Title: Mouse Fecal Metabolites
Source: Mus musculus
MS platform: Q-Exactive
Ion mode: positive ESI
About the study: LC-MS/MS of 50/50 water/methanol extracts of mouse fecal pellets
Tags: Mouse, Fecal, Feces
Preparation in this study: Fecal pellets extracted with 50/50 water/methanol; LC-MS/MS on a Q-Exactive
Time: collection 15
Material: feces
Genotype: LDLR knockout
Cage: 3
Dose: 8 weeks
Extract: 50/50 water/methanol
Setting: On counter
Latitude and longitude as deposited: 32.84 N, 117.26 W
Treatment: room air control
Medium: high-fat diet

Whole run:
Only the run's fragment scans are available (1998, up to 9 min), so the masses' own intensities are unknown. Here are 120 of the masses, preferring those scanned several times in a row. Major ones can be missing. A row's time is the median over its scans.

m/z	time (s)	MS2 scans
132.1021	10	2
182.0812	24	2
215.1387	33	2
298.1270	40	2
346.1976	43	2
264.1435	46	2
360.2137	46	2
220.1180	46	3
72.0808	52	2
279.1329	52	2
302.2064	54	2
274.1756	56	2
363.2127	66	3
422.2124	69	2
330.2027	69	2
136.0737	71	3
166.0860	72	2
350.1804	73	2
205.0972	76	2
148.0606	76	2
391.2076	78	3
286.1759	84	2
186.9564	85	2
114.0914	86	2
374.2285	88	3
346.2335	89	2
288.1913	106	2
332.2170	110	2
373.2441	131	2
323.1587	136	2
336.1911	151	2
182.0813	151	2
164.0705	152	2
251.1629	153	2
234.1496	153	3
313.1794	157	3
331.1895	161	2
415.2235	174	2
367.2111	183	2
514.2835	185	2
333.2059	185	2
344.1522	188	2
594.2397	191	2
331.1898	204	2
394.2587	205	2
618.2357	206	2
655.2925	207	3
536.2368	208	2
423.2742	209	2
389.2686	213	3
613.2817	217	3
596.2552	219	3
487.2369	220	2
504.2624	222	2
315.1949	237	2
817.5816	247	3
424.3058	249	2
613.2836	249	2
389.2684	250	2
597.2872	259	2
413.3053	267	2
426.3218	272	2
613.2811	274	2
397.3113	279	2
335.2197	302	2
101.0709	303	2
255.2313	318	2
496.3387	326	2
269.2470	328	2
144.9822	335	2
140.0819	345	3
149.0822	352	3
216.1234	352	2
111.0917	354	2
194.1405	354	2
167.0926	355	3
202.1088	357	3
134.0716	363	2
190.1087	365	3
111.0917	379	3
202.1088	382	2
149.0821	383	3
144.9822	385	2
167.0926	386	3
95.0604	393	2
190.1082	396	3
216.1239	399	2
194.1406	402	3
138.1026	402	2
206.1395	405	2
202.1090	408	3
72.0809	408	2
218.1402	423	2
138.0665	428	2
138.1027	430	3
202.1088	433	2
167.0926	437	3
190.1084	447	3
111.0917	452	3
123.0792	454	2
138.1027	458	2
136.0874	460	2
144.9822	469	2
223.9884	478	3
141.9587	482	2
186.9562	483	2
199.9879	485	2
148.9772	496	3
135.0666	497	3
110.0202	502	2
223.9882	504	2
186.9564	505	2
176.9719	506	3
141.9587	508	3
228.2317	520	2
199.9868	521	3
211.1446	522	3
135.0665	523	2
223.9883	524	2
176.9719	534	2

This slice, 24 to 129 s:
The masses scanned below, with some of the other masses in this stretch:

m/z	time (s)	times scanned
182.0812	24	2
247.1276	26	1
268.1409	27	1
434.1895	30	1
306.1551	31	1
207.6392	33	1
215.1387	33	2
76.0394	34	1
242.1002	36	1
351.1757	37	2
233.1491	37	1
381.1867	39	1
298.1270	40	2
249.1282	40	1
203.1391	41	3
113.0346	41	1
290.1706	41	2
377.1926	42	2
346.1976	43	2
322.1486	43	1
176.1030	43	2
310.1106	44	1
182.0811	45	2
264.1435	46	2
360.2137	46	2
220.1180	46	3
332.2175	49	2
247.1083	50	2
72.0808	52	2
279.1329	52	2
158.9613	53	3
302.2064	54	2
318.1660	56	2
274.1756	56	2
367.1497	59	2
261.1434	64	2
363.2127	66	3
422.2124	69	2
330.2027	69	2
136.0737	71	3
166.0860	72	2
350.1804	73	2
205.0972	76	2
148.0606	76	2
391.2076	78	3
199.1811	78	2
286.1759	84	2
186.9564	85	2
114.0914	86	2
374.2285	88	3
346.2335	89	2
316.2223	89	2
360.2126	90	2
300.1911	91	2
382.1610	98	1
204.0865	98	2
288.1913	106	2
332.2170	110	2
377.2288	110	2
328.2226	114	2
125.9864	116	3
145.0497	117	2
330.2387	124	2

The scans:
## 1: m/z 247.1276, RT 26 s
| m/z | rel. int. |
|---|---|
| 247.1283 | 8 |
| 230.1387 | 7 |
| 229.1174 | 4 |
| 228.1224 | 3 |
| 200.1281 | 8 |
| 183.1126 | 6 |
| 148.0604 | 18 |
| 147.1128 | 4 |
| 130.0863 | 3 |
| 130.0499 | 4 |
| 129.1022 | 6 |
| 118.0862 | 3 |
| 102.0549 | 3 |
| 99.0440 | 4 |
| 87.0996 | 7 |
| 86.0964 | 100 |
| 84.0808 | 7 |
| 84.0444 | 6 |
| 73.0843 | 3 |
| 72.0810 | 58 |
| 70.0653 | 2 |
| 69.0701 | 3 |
C10H19N2O5+; most likely C10H18N2O5 as [M+H]+. No structure assigned. Confidence 0.98. Class: Carboxylic acids and derivatives.
Assigned peaks:
72.0810 C4H10N+
84.0444 C4H6NO+
84.0808 C5H10N+
86.0964 C5H12N+
129.1022 C6H13N2O+
130.0499 C5H8NO3+
148.0604 C5H10NO4+ (loss of C5H9NO)
183.1126 C9H15N2O2+ (loss of CH2O2 + H2O)
247.1283 C10H19N2O5+ precursor
Possible structures for C10H18N2O5 [M+H]+ (probability):
0.13 Ile-Asp, CCC(C)C(N)C(=O)NC(CC(=O)O)C(=O)O
0.11 Leu-Asp, CC(C)CC(N)C(=O)NC(CC(=O)O)C(=O)O
0.07 Asp-Ile, CCC(C)C(NC(=O)C(N)CC(=O)O)C(=O)O
0.69 not listed

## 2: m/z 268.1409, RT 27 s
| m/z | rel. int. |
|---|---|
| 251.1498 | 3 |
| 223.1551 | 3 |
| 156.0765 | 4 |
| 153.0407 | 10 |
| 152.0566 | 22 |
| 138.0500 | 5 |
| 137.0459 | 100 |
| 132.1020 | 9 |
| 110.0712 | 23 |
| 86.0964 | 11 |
Best ion formula, uncertain: C10H22NO7+. Another ion of the same compound would help confirm this.

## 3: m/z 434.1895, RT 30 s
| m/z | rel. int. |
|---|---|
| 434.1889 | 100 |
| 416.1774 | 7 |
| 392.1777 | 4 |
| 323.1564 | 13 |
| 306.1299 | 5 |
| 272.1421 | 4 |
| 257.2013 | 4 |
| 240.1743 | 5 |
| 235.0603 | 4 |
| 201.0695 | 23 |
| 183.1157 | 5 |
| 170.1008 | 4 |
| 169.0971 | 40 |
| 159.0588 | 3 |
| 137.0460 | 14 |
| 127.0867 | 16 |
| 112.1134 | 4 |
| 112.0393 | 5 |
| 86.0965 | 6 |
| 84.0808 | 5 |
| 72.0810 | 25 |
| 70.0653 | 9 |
C17H32N5O4S2+; most likely C17H31N5O4S2 as [M+H]+. No structure assigned. A better scan would help confirm this. Confidence 0.80.
Assigned peaks:
70.0653 C4H8N+
72.0810 C4H10N+
84.0808 C5H10N+
86.0965 C5H12N+
112.0393 C5H6NO2+
127.0867 C6H11N2O+
159.0588 C6H11N2OS+
169.0971 C8H13N2O2+
272.1421 C12H22N3O2S+
306.1299 C12H24N3O2S2+
323.1564 C12H27N4O2S2+
392.1777 C15H30N5O3S2+ (loss of C2H2O)
416.1774 C17H30N5O3S2+ (loss of H2O)
434.1889 C17H32N5O4S2+ precursor

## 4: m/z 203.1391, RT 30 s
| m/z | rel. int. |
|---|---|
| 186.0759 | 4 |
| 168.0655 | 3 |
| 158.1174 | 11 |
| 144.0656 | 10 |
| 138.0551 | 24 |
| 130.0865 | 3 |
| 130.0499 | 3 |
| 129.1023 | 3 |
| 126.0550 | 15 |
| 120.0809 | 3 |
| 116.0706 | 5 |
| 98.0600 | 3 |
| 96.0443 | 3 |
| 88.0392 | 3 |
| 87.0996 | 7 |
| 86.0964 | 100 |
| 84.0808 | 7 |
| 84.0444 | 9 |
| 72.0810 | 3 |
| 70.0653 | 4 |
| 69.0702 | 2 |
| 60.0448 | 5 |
C9H19N2O3+; most likely C9H18N2O3 as [M+H]+. No structure assigned. Confidence 0.90. Class: Carboxylic acids and derivatives.
Assigned peaks:
60.0448 C2H6NO+
84.0444 C4H6NO+
84.0808 C5H10N+
86.0964 C5H12N+
116.0706 C5H10NO2+ (loss of C4H9NO)
126.0550 C6H8NO2+
144.0656 C6H10NO3+ (loss of C3H9N)
158.1174 C8H16NO2+ (loss of CH3NO)

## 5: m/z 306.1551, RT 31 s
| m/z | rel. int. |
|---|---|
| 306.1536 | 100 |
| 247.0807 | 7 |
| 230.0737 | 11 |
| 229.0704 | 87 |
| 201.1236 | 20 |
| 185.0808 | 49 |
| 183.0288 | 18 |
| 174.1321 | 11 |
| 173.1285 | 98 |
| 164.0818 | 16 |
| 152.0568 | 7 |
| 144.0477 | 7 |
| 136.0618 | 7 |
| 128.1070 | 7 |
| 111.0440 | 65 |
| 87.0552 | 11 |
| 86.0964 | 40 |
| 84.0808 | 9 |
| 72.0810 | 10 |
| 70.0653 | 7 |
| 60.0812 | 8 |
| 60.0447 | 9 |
Best ion formula, uncertain: C13H24NO7+. A better scan would help confirm this. Confidence 0.79.
Assigned peaks:
60.0447 C2H6NO+
60.0812 C3H10N+
70.0653 C4H8N+
72.0810 C4H10N+
84.0808 C5H10N+
86.0964 C5H12N+
111.0440 C6H7O2+
128.1070 C7H14NO+
185.0808 C9H13O4+
229.0704 C10H13O6+
247.0807 C10H15O7+ (loss of C3H9N)
306.1536 C13H24NO7+ precursor

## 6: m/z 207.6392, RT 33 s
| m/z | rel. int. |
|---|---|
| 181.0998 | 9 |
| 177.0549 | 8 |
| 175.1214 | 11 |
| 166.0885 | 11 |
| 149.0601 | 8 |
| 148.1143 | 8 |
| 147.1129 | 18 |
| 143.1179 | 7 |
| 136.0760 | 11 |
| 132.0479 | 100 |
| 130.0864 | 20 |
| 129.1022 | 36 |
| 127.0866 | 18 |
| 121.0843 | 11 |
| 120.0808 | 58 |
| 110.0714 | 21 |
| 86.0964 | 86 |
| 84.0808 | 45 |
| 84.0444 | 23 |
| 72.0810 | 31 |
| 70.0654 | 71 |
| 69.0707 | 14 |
No annotation.

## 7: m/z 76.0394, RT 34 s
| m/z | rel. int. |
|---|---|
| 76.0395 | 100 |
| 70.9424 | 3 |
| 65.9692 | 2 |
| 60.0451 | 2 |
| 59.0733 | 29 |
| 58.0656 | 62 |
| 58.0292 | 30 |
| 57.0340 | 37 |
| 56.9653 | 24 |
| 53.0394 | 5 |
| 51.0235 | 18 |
Composition C2H6NO2+; not identified further. Possibly formed in the source.

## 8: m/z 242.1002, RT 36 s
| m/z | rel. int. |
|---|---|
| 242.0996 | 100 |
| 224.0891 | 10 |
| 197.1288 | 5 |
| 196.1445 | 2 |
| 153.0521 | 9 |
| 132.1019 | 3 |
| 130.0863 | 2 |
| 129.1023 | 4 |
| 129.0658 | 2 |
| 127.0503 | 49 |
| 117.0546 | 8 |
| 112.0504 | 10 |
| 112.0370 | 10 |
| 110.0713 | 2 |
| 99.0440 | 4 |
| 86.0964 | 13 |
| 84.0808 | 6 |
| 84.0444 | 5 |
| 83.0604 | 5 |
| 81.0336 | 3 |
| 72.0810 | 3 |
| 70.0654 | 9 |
Composition C9H17NNaO5+; not identified further. Confidence 0.90.
Assigned peaks:
70.0654 C4H8N+
72.0810 C4H10N+
81.0336 C5H5O+
84.0444 C4H6NO+
84.0808 C5H10N+
86.0964 C5H12N+
99.0440 C5H7O2+
112.0370 C3H7NNaO2+
117.0546 C5H9O3+
130.0863 C6H12NO2+
132.1019 C6H14NO2+
153.0521 C6H10NaO3+ (loss of C3H7NO2)
224.0891 C9H15NNaO4+ (loss of H2O)
242.0996 C9H17NNaO5+ precursor

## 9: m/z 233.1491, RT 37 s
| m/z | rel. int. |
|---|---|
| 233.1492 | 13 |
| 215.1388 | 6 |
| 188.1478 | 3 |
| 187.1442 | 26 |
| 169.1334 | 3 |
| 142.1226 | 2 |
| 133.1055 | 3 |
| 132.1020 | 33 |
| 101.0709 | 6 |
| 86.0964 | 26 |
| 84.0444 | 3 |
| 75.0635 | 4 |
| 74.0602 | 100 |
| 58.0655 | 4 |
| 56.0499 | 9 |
C10H21N2O4+; most likely C10H20N2O4 as [M+H]+. No structure assigned. Confidence 0.99. Class: Carboxylic acids and derivatives.
Assigned peaks:
56.0499 C3H6N+
74.0602 C3H8NO+
86.0964 C5H12N+
101.0709 C4H9N2O+
132.1020 C6H14NO2+
187.1442 C9H19N2O2+ (loss of CH2O2)
215.1388 C10H19N2O3+ (loss of H2O)
233.1492 C10H21N2O4+ precursor

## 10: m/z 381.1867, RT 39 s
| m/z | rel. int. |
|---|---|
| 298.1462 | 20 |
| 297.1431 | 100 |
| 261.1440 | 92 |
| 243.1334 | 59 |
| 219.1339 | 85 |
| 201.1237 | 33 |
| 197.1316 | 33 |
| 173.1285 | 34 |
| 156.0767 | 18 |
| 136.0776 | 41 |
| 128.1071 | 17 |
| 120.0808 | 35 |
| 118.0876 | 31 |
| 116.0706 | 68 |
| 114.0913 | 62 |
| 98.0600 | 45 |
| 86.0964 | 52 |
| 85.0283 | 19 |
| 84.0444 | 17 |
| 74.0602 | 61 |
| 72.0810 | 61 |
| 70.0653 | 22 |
C15H29N2O9+; most likely C15H28N2O9 as [M+H]+. No structure assigned. Confidence 0.84.
Assigned peaks:
70.0653 C4H8N+
72.0810 C4H10N+
74.0602 C3H8NO+
84.0444 C4H6NO+
85.0283 C4H5O2+
86.0964 C5H12N+
98.0600 C5H8NO+
114.0913 C6H12NO+
116.0706 C5H10NO2+
120.0808 C8H10N+
128.1071 C7H14NO+
173.1285 C8H17N2O2+
201.1237 C9H17N2O3+
219.1339 C9H19N2O4+
243.1334 C11H19N2O4+
261.1440 C11H21N2O5+
297.1431 C14H21N2O5+

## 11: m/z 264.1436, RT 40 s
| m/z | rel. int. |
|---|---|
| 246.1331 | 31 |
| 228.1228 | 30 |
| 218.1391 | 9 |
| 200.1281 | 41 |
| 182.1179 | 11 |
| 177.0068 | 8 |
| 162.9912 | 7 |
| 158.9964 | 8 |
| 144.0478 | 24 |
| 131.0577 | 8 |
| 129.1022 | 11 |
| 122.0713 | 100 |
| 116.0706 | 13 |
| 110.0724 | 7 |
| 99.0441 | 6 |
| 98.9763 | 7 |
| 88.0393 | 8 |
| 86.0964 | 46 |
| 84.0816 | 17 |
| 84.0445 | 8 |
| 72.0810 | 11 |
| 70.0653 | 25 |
Best ion formula, uncertain: C11H22NO6+. Confidence 0.89.
Assigned peaks:
70.0653 C4H8N+
72.0810 C4H10N+
84.0445 C4H6NO+
84.0816 C5H10N+
86.0964 C5H12N+
88.0393 C3H6NO2+
99.0441 C5H7O2+
116.0706 C5H10NO2+
182.1179 C10H16NO2+
200.1281 C10H18NO3+ (loss of CH2O2 + H2O)
218.1391 C10H20NO4+ (loss of CH2O2)
228.1228 C11H18NO4+ (loss of 2 H2O)
246.1331 C11H20NO5+ (loss of H2O)

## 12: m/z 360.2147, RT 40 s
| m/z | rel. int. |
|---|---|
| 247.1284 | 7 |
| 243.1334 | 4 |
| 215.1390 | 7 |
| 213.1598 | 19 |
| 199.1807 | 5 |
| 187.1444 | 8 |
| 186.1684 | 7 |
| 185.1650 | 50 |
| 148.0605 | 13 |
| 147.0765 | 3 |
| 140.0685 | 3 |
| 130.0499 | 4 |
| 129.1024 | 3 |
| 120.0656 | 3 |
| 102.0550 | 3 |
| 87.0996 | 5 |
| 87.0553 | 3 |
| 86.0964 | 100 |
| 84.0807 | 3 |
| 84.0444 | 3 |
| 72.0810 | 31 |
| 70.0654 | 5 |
Tentatively Leu-Val-Glu, CC(C)CC(N)C(=O)NC(C(=O)NC(CCC(=O)O)C(=O)O)C(C)C or a related isomer (C16H29N3O6, [M+H]+). Confidence 0.51. Class: Polypeptides.
Assigned peaks:
70.0654 C4H8N+
72.0810 C4H10N+
86.0964 C5H12N+
148.0605 C5H10NO4+
185.1650 C10H21N2O+
187.1444 C9H19N2O2+
199.1807 C11H23N2O+
213.1598 C11H21N2O2+
215.1390 C10H19N2O3+
247.1284 C10H19N2O5+
Possible structures for C16H29N3O6 [M+H]+ (probability):
0.08 Leu-Val-Glu, CC(C)CC(N)C(=O)NC(C(=O)NC(CCC(=O)O)C(=O)O)C(C)C
0.06 Val-Leu-Glu, CC(C)CC(NC(=O)C(N)C(C)C)C(=O)NC(CCC(=O)O)C(=O)O
0.86 not listed

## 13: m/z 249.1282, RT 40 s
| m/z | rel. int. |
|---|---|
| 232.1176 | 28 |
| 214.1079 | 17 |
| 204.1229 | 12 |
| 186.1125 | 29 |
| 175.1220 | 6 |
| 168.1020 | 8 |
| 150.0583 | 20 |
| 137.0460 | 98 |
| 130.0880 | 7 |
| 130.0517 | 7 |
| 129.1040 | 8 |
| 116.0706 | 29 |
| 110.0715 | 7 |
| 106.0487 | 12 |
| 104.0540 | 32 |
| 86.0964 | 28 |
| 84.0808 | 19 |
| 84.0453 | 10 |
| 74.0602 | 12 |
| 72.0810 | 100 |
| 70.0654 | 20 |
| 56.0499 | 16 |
Tentatively CSCCC(NC(=O)C(N)C(C)C)C(=O)O or a related isomer (C10H20N2O3S, [M+H]+). Confidence 0.67. Class: Carboxylic acids and derivatives.
Assigned peaks:
56.0499 C3H6N+
70.0654 C4H8N+
72.0810 C4H10N+
74.0602 C3H8NO+
84.0453 C4H6NO+
84.0808 C5H10N+
86.0964 C5H12N+
116.0706 C5H10NO2+
150.0583 C5H12NO2S+ (loss of C5H9NO)
168.1020 C9H14NO2+
186.1125 C9H16NO3+ (loss of CH5NS)

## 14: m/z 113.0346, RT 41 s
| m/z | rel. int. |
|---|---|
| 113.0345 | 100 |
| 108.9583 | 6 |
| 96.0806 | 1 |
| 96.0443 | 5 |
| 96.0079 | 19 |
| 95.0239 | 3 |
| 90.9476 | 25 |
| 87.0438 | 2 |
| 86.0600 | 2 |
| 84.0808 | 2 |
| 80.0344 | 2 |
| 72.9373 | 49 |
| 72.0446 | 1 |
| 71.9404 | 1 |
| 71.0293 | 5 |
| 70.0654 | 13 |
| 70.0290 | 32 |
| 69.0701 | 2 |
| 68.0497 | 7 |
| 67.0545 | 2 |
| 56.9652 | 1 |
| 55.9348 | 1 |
Likely Uracil, O=c1cc[nH]c(=O)[nH]1 (C4H4N2O2, [M+H]+).

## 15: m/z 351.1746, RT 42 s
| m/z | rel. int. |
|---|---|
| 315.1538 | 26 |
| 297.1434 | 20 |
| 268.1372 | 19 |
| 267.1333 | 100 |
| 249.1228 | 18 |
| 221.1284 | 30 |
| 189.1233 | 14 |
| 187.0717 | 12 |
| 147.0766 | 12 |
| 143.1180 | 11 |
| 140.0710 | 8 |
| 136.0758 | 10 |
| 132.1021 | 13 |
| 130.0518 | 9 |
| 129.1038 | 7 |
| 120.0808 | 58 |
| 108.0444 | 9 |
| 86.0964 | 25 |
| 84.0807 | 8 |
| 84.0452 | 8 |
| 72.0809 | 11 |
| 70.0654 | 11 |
C14H27N2O8+; most likely C14H26N2O8 as [M+H]+. No structure assigned. Confidence 0.84. Class: Carboxylic acids and derivatives.
Assigned peaks:
70.0654 C4H8N+
72.0809 C4H10N+
84.0452 C4H6NO+
84.0807 C5H10N+
86.0964 C5H12N+
108.0444 C6H6NO+
120.0808 C8H10N+
132.1021 C6H14NO2+
136.0758 C8H10NO+
140.0710 C7H10NO2+
143.1180 C7H15N2O+
147.0766 C5H11N2O3+
187.0717 C7H11N2O4+
189.1233 C8H17N2O3+
221.1284 C12H17N2O2+
249.1228 C13H17N2O3+
267.1333 C13H19N2O4+
297.1434 C14H21N2O5+ (loss of 3 H2O)
315.1538 C14H23N2O6+ (loss of 2 H2O)
Possible structures for C14H26N2O8 [M+H]+ (probability):
0.10 CC(C)CC(NC(=O)CNCC(=O)C(O)C(O)C(O)CO)C(=O)O (in silico)
0.03 CCC(C)C(NC(=O)CNCC(=O)C(O)C(O)C(O)CO)C(=O)O (in silico)
0.87 not listed

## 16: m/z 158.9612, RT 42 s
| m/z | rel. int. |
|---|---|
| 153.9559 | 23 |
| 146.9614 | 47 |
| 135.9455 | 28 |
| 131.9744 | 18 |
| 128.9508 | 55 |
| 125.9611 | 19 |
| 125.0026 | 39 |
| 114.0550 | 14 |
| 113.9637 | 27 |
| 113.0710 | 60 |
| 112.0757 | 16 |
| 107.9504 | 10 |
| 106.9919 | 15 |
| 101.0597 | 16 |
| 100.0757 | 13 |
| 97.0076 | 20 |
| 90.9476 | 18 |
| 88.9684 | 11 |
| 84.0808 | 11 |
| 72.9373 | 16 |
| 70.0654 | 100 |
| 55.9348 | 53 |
Likely iron adduct ion: FeC3H5NO3+. Confidence 0.97.

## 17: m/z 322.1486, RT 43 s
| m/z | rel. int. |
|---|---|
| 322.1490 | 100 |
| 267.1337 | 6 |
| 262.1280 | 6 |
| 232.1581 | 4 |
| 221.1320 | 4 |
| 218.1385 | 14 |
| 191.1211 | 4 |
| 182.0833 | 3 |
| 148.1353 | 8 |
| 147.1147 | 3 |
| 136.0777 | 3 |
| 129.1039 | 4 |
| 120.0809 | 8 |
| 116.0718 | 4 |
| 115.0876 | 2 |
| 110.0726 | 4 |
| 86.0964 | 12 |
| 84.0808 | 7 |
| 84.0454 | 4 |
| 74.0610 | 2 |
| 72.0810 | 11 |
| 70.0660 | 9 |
C13H24NO8+; most likely C13H24NO8 as [M]+. No structure assigned. Confidence 0.80.
Assigned peaks:
70.0660 C4H8N+
72.0810 C4H10N+
74.0610 C3H8NO+
84.0454 C4H6NO+
84.0808 C5H10N+
86.0964 C5H12N+
120.0809 C8H10N+
218.1385 C10H20NO4+
262.1280 C11H20NO6+ (loss of C2H4O2)
322.1490 C13H24NO8+ precursor
Possible structures for C13H24NO8 [M]+ (probability):
0.15 C[N+](C)(C)CCOCCOC(=O)CC(O)(CC(=O)O)C(=O)O (in silico)
0.85 not listed

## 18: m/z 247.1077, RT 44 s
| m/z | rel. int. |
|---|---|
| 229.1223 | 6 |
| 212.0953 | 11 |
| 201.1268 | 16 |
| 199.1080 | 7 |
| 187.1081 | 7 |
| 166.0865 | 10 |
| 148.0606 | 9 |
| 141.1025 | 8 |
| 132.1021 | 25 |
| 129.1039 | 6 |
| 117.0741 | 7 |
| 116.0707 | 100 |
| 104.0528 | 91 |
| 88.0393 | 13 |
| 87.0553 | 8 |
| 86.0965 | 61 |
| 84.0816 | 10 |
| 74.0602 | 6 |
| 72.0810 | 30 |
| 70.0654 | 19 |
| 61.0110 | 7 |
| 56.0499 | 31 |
By mass alone: 141.1025 C7H13N2O+, 88.0393 C3H6NO2+, 87.0553 C3H7N2O+, 84.0816 C5H10N+, 74.0602 C3H8NO+, 72.0810 C4H10N+, 70.0654 C4H8N+, 56.0499 C3H6N+. Often a marker: 70.0654 (proline immonium); isomers are possible.

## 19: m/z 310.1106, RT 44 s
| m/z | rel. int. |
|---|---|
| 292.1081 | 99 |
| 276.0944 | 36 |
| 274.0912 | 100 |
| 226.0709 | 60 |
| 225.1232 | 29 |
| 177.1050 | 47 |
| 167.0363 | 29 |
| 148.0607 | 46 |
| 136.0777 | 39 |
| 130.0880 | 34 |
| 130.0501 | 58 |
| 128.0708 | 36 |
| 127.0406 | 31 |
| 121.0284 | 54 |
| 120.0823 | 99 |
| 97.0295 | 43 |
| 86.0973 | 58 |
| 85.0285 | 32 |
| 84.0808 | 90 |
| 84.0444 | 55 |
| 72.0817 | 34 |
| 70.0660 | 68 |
By mass alone: 130.0501 C5H8NO3+, 86.0973 C5H12N+, 85.0285 C4H5O2+, 84.0808 C5H10N+, 84.0444 C4H6NO+, 72.0817 C4H10N+, 70.0660 C4H8N+. Often a marker: 86.0973 (leucine or isoleucine immonium), 84.0808 (lysine or pipecolate immonium), 84.0444 (glutamate or glutamine fragment); isomers are possible.

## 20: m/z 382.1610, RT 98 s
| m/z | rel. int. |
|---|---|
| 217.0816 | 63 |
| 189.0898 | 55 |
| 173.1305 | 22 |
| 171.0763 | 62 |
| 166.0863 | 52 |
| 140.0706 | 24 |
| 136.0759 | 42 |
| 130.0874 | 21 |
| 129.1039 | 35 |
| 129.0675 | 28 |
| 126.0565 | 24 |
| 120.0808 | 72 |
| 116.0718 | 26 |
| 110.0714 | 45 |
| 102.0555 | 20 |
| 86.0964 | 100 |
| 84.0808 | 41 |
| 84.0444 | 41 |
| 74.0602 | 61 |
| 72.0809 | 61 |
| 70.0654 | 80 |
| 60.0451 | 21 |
C17H24N3O7+; most likely C17H23N3O7 as [M+H]+. No structure assigned. Confidence 0.96.
Assigned peaks:
60.0451 C2H6NO+
70.0654 C4H8N+
72.0809 C4H10N+
74.0602 C3H8NO+
84.0444 C4H6NO+
84.0808 C5H10N+
86.0964 C5H12N+
102.0555 C4H8NO2+
110.0714 C5H8N3+
120.0808 C8H10N+
136.0759 C8H10NO+
140.0706 C7H10NO2+
166.0863 C9H12NO2+
171.0763 C7H11N2O3+
189.0898 C10H11N3O+•
217.0816 C8H13N2O5+
Possible structures for C17H23N3O7 [M+H]+ (probability):
0.09 Asp-Thr-Phe, CC(O)C(NC(=O)C(N)CC(=O)O)C(=O)NC(Cc1ccccc1)C(=O)O
0.07 Ser-Glu-Phe, NC(CO)C(=O)NC(CCC(=O)O)C(=O)NC(Cc1ccccc1)C(=O)O
0.04 Glu-Ser-Phe, NC(CCC(=O)O)C(=O)NC(CO)C(=O)NC(Cc1ccccc1)C(=O)O
0.80 not listed

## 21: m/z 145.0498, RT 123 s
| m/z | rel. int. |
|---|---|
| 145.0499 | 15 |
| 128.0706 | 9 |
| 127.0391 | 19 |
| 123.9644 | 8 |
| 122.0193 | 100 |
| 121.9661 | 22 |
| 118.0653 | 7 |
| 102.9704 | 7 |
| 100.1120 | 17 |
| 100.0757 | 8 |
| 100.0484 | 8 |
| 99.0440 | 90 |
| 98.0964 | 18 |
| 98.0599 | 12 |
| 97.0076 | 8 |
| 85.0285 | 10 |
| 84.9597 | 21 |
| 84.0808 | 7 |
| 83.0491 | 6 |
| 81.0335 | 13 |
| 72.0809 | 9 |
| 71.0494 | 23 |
Best ion formula, uncertain: C6H9O4+. Some main peaks are unassigned, so the spectrum may be mixed.

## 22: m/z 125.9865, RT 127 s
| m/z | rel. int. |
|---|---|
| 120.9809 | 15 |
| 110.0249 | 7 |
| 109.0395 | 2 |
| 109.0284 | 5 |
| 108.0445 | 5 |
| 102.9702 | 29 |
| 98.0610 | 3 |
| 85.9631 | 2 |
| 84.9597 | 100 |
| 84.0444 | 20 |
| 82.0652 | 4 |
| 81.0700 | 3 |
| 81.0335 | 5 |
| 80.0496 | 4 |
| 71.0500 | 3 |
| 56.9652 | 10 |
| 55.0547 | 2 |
Likely calcium adduct ion: CaC3H4NO2+. Confidence 0.65.

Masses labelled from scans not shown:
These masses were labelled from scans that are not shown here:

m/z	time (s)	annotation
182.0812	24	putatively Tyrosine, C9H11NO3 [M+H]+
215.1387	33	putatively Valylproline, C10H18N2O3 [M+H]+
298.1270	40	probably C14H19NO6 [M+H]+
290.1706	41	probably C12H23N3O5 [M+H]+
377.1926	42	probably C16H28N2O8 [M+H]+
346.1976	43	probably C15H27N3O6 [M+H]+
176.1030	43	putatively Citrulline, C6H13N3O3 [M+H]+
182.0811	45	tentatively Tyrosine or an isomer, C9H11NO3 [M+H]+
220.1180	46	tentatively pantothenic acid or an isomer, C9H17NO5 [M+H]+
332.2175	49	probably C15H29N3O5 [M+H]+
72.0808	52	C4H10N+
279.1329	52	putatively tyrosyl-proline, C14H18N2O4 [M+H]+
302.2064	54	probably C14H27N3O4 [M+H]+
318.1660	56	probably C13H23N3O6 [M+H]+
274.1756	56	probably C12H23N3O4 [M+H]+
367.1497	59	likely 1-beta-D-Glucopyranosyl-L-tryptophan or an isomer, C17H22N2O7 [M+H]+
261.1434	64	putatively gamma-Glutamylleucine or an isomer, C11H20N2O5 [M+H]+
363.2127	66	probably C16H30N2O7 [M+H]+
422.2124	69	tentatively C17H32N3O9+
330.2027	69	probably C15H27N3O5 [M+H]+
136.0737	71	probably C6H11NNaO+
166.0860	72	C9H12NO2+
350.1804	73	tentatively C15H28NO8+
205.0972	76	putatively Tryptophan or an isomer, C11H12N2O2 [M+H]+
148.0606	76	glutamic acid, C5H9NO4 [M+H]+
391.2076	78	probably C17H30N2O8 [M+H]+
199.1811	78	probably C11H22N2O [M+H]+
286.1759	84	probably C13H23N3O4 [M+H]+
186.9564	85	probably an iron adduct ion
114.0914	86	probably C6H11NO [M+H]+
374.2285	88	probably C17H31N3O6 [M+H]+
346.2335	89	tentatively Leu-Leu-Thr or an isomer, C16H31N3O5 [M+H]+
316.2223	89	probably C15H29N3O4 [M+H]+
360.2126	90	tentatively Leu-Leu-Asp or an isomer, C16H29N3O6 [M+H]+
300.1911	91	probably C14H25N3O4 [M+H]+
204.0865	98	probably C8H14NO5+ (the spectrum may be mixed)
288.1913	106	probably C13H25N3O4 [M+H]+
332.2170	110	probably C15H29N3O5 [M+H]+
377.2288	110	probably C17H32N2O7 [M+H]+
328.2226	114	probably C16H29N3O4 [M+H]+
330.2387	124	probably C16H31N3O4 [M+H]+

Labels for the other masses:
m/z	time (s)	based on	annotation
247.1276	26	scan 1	probably C10H18N2O5 [M+H]+
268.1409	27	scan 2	tentatively C10H22NO7+
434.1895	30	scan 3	probably C17H31N5O4S2 [M+H]+
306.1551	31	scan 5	tentatively C13H24NO7+
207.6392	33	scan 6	unassigned
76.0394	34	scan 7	probably C2H6NO2+
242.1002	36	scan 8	C9H17NNaO5+
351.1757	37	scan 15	probably C14H26N2O8 [M+H]+
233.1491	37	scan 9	probably C10H20N2O4 [M+H]+
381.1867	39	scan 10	probably C15H28N2O9 [M+H]+
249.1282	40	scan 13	tentatively CSCCC(NC(=O)C(N)C(C)C)C(=O)O or an isomer, C10H20N2O3S [M+H]+
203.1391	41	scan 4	probably C9H18N2O3 [M+H]+
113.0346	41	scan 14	likely Uracil, C4H4N2O2 [M+H]+
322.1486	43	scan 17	probably C13H24NO8 [M]+
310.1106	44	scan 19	unassigned
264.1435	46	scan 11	tentatively C11H22NO6+
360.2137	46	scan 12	tentatively Leu-Val-Glu or an isomer, C16H29N3O6 [M+H]+
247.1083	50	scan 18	unassigned
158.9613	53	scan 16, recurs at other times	probably an iron adduct ion (perhaps background, or a peak's tail)
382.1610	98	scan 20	probably C17H23N3O7 [M+H]+
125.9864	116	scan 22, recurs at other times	probably a calcium adduct ion (perhaps background, or a peak's tail)
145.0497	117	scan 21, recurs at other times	tentatively C6H9O4+ (the spectrum may be mixed) (perhaps background, or a peak's tail)